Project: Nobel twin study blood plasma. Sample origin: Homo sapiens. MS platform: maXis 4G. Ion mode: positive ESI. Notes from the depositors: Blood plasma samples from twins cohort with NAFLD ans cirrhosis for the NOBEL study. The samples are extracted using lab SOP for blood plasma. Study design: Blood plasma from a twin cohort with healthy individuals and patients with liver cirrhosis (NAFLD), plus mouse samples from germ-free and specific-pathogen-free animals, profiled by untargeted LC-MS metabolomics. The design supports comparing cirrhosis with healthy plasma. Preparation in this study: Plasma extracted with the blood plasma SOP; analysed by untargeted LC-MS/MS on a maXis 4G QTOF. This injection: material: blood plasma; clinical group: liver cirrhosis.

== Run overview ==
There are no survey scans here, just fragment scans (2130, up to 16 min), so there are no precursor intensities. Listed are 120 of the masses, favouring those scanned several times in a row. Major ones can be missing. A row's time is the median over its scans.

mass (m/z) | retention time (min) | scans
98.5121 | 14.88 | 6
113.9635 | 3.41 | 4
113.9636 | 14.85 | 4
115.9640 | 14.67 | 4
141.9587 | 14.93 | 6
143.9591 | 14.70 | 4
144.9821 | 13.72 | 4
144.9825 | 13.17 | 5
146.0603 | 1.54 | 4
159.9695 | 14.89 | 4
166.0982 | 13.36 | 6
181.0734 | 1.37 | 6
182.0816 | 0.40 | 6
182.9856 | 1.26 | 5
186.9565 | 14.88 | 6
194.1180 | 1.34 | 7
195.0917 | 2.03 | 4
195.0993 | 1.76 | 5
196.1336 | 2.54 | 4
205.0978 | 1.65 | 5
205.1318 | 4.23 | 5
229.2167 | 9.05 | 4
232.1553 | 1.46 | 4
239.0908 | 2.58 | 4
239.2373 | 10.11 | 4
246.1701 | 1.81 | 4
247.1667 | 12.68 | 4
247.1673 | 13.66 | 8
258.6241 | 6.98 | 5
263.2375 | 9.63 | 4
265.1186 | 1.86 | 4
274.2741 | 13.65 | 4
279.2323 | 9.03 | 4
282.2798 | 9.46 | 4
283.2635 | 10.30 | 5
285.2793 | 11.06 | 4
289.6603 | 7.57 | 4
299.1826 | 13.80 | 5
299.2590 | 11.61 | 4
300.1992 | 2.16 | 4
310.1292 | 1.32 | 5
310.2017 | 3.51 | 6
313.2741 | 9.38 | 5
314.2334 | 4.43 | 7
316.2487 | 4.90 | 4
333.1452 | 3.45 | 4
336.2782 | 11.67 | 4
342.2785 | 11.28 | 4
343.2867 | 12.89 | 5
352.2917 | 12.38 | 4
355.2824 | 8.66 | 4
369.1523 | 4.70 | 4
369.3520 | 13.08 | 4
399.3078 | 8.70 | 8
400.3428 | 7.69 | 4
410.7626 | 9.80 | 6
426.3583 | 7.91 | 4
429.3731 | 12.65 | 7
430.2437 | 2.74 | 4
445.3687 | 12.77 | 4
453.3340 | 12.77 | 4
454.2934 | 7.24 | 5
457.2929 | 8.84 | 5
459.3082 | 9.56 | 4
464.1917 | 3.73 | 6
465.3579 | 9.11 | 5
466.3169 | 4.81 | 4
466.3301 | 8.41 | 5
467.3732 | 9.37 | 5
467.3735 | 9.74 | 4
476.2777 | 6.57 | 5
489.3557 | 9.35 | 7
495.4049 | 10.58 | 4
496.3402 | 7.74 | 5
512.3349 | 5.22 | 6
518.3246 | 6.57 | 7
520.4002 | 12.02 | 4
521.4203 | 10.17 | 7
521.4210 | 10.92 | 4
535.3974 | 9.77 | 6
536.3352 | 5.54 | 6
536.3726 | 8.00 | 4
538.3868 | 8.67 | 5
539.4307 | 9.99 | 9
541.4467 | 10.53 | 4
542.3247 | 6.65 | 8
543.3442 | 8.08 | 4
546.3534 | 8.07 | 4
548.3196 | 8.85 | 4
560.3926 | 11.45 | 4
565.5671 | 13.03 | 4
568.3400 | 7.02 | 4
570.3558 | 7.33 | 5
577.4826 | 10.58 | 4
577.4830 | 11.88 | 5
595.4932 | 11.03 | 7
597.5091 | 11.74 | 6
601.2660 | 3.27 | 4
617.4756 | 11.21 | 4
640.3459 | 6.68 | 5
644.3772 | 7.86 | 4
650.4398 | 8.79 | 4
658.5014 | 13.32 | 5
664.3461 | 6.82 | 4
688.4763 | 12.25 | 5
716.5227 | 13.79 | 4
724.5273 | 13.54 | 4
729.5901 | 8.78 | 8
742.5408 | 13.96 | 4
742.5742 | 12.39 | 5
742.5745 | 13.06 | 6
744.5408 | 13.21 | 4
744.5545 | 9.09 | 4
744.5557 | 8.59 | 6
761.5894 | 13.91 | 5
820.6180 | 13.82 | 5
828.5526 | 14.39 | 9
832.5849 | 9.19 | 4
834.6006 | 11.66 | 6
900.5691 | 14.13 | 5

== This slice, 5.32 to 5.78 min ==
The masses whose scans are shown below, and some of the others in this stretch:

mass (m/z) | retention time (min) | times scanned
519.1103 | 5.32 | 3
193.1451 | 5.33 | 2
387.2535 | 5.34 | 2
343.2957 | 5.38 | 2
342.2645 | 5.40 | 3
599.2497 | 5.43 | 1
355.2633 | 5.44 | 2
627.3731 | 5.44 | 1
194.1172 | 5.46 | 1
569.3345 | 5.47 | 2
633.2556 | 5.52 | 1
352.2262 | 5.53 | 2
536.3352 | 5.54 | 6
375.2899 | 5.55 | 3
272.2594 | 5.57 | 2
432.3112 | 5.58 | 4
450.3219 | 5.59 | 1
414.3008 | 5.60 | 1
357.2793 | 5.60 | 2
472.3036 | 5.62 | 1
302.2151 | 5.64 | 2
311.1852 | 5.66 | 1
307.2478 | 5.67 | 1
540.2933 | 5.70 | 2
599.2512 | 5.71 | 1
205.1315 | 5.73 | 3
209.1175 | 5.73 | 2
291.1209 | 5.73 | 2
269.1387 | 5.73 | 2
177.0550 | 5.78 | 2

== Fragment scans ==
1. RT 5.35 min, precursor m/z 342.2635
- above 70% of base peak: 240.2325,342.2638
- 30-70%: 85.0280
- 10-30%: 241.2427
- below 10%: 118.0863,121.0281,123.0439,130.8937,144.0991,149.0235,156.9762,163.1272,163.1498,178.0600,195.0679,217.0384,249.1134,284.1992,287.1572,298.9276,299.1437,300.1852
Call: Best ion formula, uncertain: C19H36NO4+. Likely class: Fatty Acyls.
Annotated peaks:
- 240.2325: C15H30NO+
- 123.0439: C7H7O2+
- 121.0281: C7H5O2+
- 118.0863: C5H12NO2+
- 85.0280: C4H5O2+

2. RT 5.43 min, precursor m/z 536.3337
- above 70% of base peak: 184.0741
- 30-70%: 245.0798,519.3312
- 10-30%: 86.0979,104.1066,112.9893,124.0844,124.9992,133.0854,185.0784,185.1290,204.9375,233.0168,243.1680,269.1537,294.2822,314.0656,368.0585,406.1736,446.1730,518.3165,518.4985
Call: Best ion formula, uncertain: C26H51NO8P+. Likely class: Glycerophospholipids.
Annotated peaks:
- 406.1736: C18H31O8P+•
- 269.1537: C18H21O2+
- 184.0741: C5H15NO4P+
- 133.0854: C6H13O3+
- 124.9992: C2H6O4P+
- 104.1066: C5H14NO+

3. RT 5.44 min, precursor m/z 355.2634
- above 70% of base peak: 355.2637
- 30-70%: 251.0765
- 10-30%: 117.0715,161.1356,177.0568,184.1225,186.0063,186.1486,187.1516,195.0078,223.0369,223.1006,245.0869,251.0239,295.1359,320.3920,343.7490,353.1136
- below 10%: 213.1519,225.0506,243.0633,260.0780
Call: Best ion formula, uncertain: C24H35O2+. This scan alone may not settle the call. Some main peaks are unassigned, so the spectrum may be mixed.

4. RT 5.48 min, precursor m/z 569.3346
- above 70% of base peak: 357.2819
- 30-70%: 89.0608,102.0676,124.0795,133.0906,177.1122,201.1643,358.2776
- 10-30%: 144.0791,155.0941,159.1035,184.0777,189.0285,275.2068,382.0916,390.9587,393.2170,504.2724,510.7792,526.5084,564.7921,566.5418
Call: The ion is C30H49O10+. This scan alone may not settle the call. Some main peaks are unassigned, so the spectrum may be mixed.

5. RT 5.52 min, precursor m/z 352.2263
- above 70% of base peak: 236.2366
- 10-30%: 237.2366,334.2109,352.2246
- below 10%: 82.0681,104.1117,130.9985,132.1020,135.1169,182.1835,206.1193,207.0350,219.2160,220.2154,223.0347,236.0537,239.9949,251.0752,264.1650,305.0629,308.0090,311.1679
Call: Best ion formula, uncertain: C16H35NO5P+. This scan alone may not settle the call.

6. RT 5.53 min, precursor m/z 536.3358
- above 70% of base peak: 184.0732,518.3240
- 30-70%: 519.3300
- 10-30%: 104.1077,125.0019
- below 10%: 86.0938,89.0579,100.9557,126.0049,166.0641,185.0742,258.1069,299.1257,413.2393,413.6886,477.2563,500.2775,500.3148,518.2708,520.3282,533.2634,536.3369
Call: C26H51NO8P+; most likely C26H50NO8P as [M+H]+. No structure assigned.
Annotated peaks:
- 536.3369: C26H51NO8P+ precursor
- 518.3240: C26H49NO7P+
- 500.3148: C26H47NO6P+
- 184.0732: C5H15NO4P+
- 104.1077: C5H14NO+

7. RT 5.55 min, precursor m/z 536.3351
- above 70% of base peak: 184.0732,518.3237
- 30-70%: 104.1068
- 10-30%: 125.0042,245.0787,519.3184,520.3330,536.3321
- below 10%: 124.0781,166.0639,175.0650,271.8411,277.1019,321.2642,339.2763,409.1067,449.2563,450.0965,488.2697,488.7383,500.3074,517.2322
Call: C26H51NO8P+; most likely C26H50NO8P as [M+H]+. No structure assigned. Likely class: Glycerophospholipids.
Annotated peaks:
- 536.3321: C26H51NO8P+ precursor
- 518.3237: C26H49NO7P+
- 321.2642: C17H37O5+
- 245.0787: C7H18O7P+
- 184.0732: C5H15NO4P+
- 104.1068: C5H14NO+

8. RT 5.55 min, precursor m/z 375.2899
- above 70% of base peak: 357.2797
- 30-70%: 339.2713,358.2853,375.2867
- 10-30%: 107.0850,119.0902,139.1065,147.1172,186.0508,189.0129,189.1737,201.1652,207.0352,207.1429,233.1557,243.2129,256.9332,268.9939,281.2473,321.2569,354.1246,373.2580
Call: The ion is C24H39O3+.

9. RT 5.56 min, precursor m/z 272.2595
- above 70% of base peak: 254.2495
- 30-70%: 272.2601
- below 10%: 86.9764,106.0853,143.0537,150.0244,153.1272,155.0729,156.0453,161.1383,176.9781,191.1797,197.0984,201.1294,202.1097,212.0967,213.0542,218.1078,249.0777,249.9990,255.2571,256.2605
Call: The ion is C16H34NO2+. This scan alone may not settle the call.

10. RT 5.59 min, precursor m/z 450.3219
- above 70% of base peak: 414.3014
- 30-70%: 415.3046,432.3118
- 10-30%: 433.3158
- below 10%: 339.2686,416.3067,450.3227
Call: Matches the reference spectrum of Glycoursodeoxycholic acid. Formula C26H43NO5, ion [M+H]+, structure C1(O)CCC2(C)C(C1)CC(O)C1C2CCC2(C)C(C(C)CCC(=O)NCC(=O)O)CCC12. Ambiguous: Glycohyodeoxycholic acid (CC(CCC(=O)NCC(=O)O)C1CCC2C3CC(O)C4CC(O)CCC4(C)C3CCC12C) fits too.
Annotated peaks:
- 450.3227: C26H44NO5+ precursor
- 432.3118: C26H42NO4+
- 414.3014: C26H40NO3+
- 339.2686: C24H35O+

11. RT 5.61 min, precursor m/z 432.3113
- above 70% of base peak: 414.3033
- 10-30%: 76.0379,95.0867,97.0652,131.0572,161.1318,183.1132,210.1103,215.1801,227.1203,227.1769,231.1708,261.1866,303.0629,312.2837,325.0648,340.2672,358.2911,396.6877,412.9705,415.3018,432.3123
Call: Elutes with scan 10, and together they fit one molecule, C26H43NO5, as [M+H]+ there and [M+H-H2O]+ here. So this ion is probably C26H42NO4+.

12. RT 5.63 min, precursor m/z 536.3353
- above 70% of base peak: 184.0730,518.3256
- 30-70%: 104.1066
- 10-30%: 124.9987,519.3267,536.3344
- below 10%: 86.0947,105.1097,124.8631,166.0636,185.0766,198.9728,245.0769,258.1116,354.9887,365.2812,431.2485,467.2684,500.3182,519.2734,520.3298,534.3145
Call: C26H51NO8P+; most likely C26H50NO8P as [M+H]+. No structure assigned.
Annotated peaks:
- 536.3344: C26H51NO8P+ precursor
- 518.3256: C26H49NO7P+
- 184.0730: C5H15NO4P+
- 166.0636: C5H13NO3P+
- 104.1066: C5H14NO+

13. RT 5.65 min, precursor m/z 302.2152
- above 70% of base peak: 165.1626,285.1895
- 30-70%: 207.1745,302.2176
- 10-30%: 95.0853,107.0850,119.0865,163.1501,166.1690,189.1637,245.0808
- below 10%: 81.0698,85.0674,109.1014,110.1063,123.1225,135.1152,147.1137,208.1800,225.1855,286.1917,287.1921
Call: Best ion formula, uncertain: C16H32NO2S+. This scan alone may not settle the call.
Annotated peaks:
- 302.2176: C16H32NO2S+ precursor
- 285.1895: C16H29O2S+
- 225.1855: C14H25O2+
- 207.1745: C14H23O+
- 189.1637: C14H21+
- 119.0865: C9H11+
- 109.1014: C8H13+
- 107.0850: C8H11+
- 95.0853: C7H11+
- 81.0698: C6H9+

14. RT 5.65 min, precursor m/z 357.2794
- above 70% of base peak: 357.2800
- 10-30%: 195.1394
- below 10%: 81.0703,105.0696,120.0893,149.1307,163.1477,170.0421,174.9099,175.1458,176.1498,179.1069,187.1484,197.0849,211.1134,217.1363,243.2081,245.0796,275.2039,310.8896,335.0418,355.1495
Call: Best ion formula, uncertain: C24H37O2+.

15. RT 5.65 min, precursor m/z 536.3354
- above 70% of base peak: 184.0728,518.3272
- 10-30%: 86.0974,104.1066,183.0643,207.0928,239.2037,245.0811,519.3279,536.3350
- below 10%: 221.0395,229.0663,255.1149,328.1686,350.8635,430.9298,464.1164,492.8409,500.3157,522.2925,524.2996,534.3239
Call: Best ion formula, uncertain: C26H51NO8P+.
Annotated peaks:
- 536.3350: C26H51NO8P+ precursor
- 500.3157: C26H47NO6P+
- 255.1149: C13H20O3P+
- 245.0811: C14H13O4+
- 184.0728: C5H15NO4P+
- 104.1066: C5H14NO+
- 86.0974: C5H12N+

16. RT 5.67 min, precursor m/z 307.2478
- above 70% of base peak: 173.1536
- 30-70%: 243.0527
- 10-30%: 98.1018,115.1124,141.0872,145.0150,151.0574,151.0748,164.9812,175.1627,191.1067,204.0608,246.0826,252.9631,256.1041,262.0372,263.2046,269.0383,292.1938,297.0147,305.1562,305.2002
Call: Best ion formula, uncertain: C16H35O5+. Some main peaks are unassigned, so the spectrum may be mixed.

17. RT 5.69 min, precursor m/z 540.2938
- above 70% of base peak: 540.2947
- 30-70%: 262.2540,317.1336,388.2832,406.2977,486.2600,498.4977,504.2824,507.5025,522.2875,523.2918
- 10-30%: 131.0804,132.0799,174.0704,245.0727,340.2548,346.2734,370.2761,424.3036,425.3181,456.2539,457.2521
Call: Precursor loses 3 H2O to 486.2600. No confident formula. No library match.

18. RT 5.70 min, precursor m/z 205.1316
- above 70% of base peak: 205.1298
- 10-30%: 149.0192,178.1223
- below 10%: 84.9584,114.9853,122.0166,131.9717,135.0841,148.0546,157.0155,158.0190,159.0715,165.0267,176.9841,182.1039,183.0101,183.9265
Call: The ion is C10H18N2NaO+. Another ion of the same compound would help confirm this.

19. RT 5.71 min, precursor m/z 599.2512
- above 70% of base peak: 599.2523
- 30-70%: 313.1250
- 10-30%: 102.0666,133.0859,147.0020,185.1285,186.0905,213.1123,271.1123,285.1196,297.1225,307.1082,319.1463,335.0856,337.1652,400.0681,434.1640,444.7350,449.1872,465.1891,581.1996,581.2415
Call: Best ion formula, uncertain: C33H35N4O7+.
Annotated peaks:
- 599.2523: C33H35N4O7+ precursor
- 581.2415: C33H33N4O6+
- 449.1872: C29H25N2O3+
- 434.1640: C31H20N3+
- 400.0681: C22H12N2O6+•
- 307.1082: C18H15N2O3+
- 297.1225: C17H17N2O3+
- 285.1196: C11H17N4O5+
- 271.1123: C20H15O+
- 213.1123: C11H17O4+
- 185.1285: C9H17N2O2+
- 102.0666: C3H8N3O+

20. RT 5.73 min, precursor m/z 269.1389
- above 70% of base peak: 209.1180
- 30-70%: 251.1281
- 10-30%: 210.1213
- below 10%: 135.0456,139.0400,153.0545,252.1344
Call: Tentatively CCCCCc1oc(CCC(=O)O)c(C(=O)O)c1C (C14H20O5, [M+H]+).
Annotated peaks:
- 251.1281: C14H19O4+
- 209.1180: C12H17O3+
- 153.0545: C8H9O3+
Structure candidates for C14H20O5 [M+H]+, most likely first:
- CCCCCc1oc(CCC(=O)O)c(C(=O)O)c1C: 0.64
- something else: 0.36

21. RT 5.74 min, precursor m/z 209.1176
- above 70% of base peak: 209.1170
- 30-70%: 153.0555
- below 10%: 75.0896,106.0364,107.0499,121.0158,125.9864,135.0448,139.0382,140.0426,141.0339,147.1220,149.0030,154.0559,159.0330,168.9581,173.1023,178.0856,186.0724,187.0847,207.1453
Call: C12H17O3+; most likely C12H16O3 as [M+H]+. No structure assigned.
Annotated peaks:
- 209.1170: C12H17O3+ precursor
- 153.0555: C8H9O3+
- 139.0382: C7H7O3+
- 135.0448: C8H7O2+
- 107.0499: C7H7O+

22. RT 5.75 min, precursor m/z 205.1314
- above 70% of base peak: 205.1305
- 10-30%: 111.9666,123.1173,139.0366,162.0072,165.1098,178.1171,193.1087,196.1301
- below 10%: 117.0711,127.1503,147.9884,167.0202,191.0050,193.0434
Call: The ion is C10H18N2NaO+. Another ion of the same compound would help confirm this.

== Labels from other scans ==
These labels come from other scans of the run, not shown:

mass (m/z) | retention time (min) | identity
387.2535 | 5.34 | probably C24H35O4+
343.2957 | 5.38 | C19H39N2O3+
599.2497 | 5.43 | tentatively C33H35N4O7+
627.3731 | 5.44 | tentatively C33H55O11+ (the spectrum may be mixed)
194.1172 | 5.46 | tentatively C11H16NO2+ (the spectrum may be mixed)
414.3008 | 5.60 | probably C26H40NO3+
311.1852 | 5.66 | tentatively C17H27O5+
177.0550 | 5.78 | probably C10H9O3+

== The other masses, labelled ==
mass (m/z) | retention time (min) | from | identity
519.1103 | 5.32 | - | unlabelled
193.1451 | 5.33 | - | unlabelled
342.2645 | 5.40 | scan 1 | tentatively C19H36NO4+
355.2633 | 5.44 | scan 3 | tentatively C24H35O2+ (the spectrum may be mixed)
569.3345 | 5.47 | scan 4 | probably C30H49O10+ (the spectrum may be mixed)
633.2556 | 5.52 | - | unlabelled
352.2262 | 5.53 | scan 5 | tentatively C16H35NO5P+
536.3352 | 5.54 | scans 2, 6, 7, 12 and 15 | probably C26H50NO8P [M+H]+
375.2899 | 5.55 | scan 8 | probably C24H39O3+
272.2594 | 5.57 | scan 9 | probably C16H34NO2+
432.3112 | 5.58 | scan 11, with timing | probably [M+H-H2O]+ of the molecule that gives 450.3219 (putatively Glycoursodeoxycholic acid or an isomer)
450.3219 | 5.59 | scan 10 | putatively Glycoursodeoxycholic acid or an isomer, C26H43NO5 [M+H]+
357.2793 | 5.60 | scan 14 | tentatively C24H37O2+
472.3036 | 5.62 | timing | probably [M+Na]+ of the molecule that gives 450.3219 (putatively Glycoursodeoxycholic acid or an isomer)
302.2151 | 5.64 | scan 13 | tentatively C16H32NO2S+
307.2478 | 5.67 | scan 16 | tentatively C16H35O5+ (the spectrum may be mixed)
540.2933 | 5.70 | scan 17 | unlabelled
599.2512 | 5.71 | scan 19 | tentatively C33H35N4O7+
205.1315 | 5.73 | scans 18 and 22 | probably C10H18N2NaO+
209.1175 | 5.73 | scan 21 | probably C12H16O3 [M+H]+
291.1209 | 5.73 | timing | probably [M+Na]+ of the molecule that gives 269.1387 (tentatively CCCCCc1oc(CCC(=O)O)c(C(=O)O)c1C)
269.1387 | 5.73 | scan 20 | tentatively CCCCCc1oc(CCC(=O)O)c(C(=O)O)c1C, C14H20O5 [M+H]+

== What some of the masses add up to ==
- At 5.59 min, 3 masses probably come from one molecule, putatively Glycoursodeoxycholic acid or an isomer (C26H43NO5): 450.3219 [M+H]+, 472.3036 [M+Na]+ and 432.3112 [M+H-H2O]+.
- At 5.73 min, 2 masses probably come from one molecule, tentatively CCCCCc1oc(CCC(=O)O)c(C(=O)O)c1C (C14H20O5): 269.1387 [M+H]+ and 291.1209 [M+Na]+.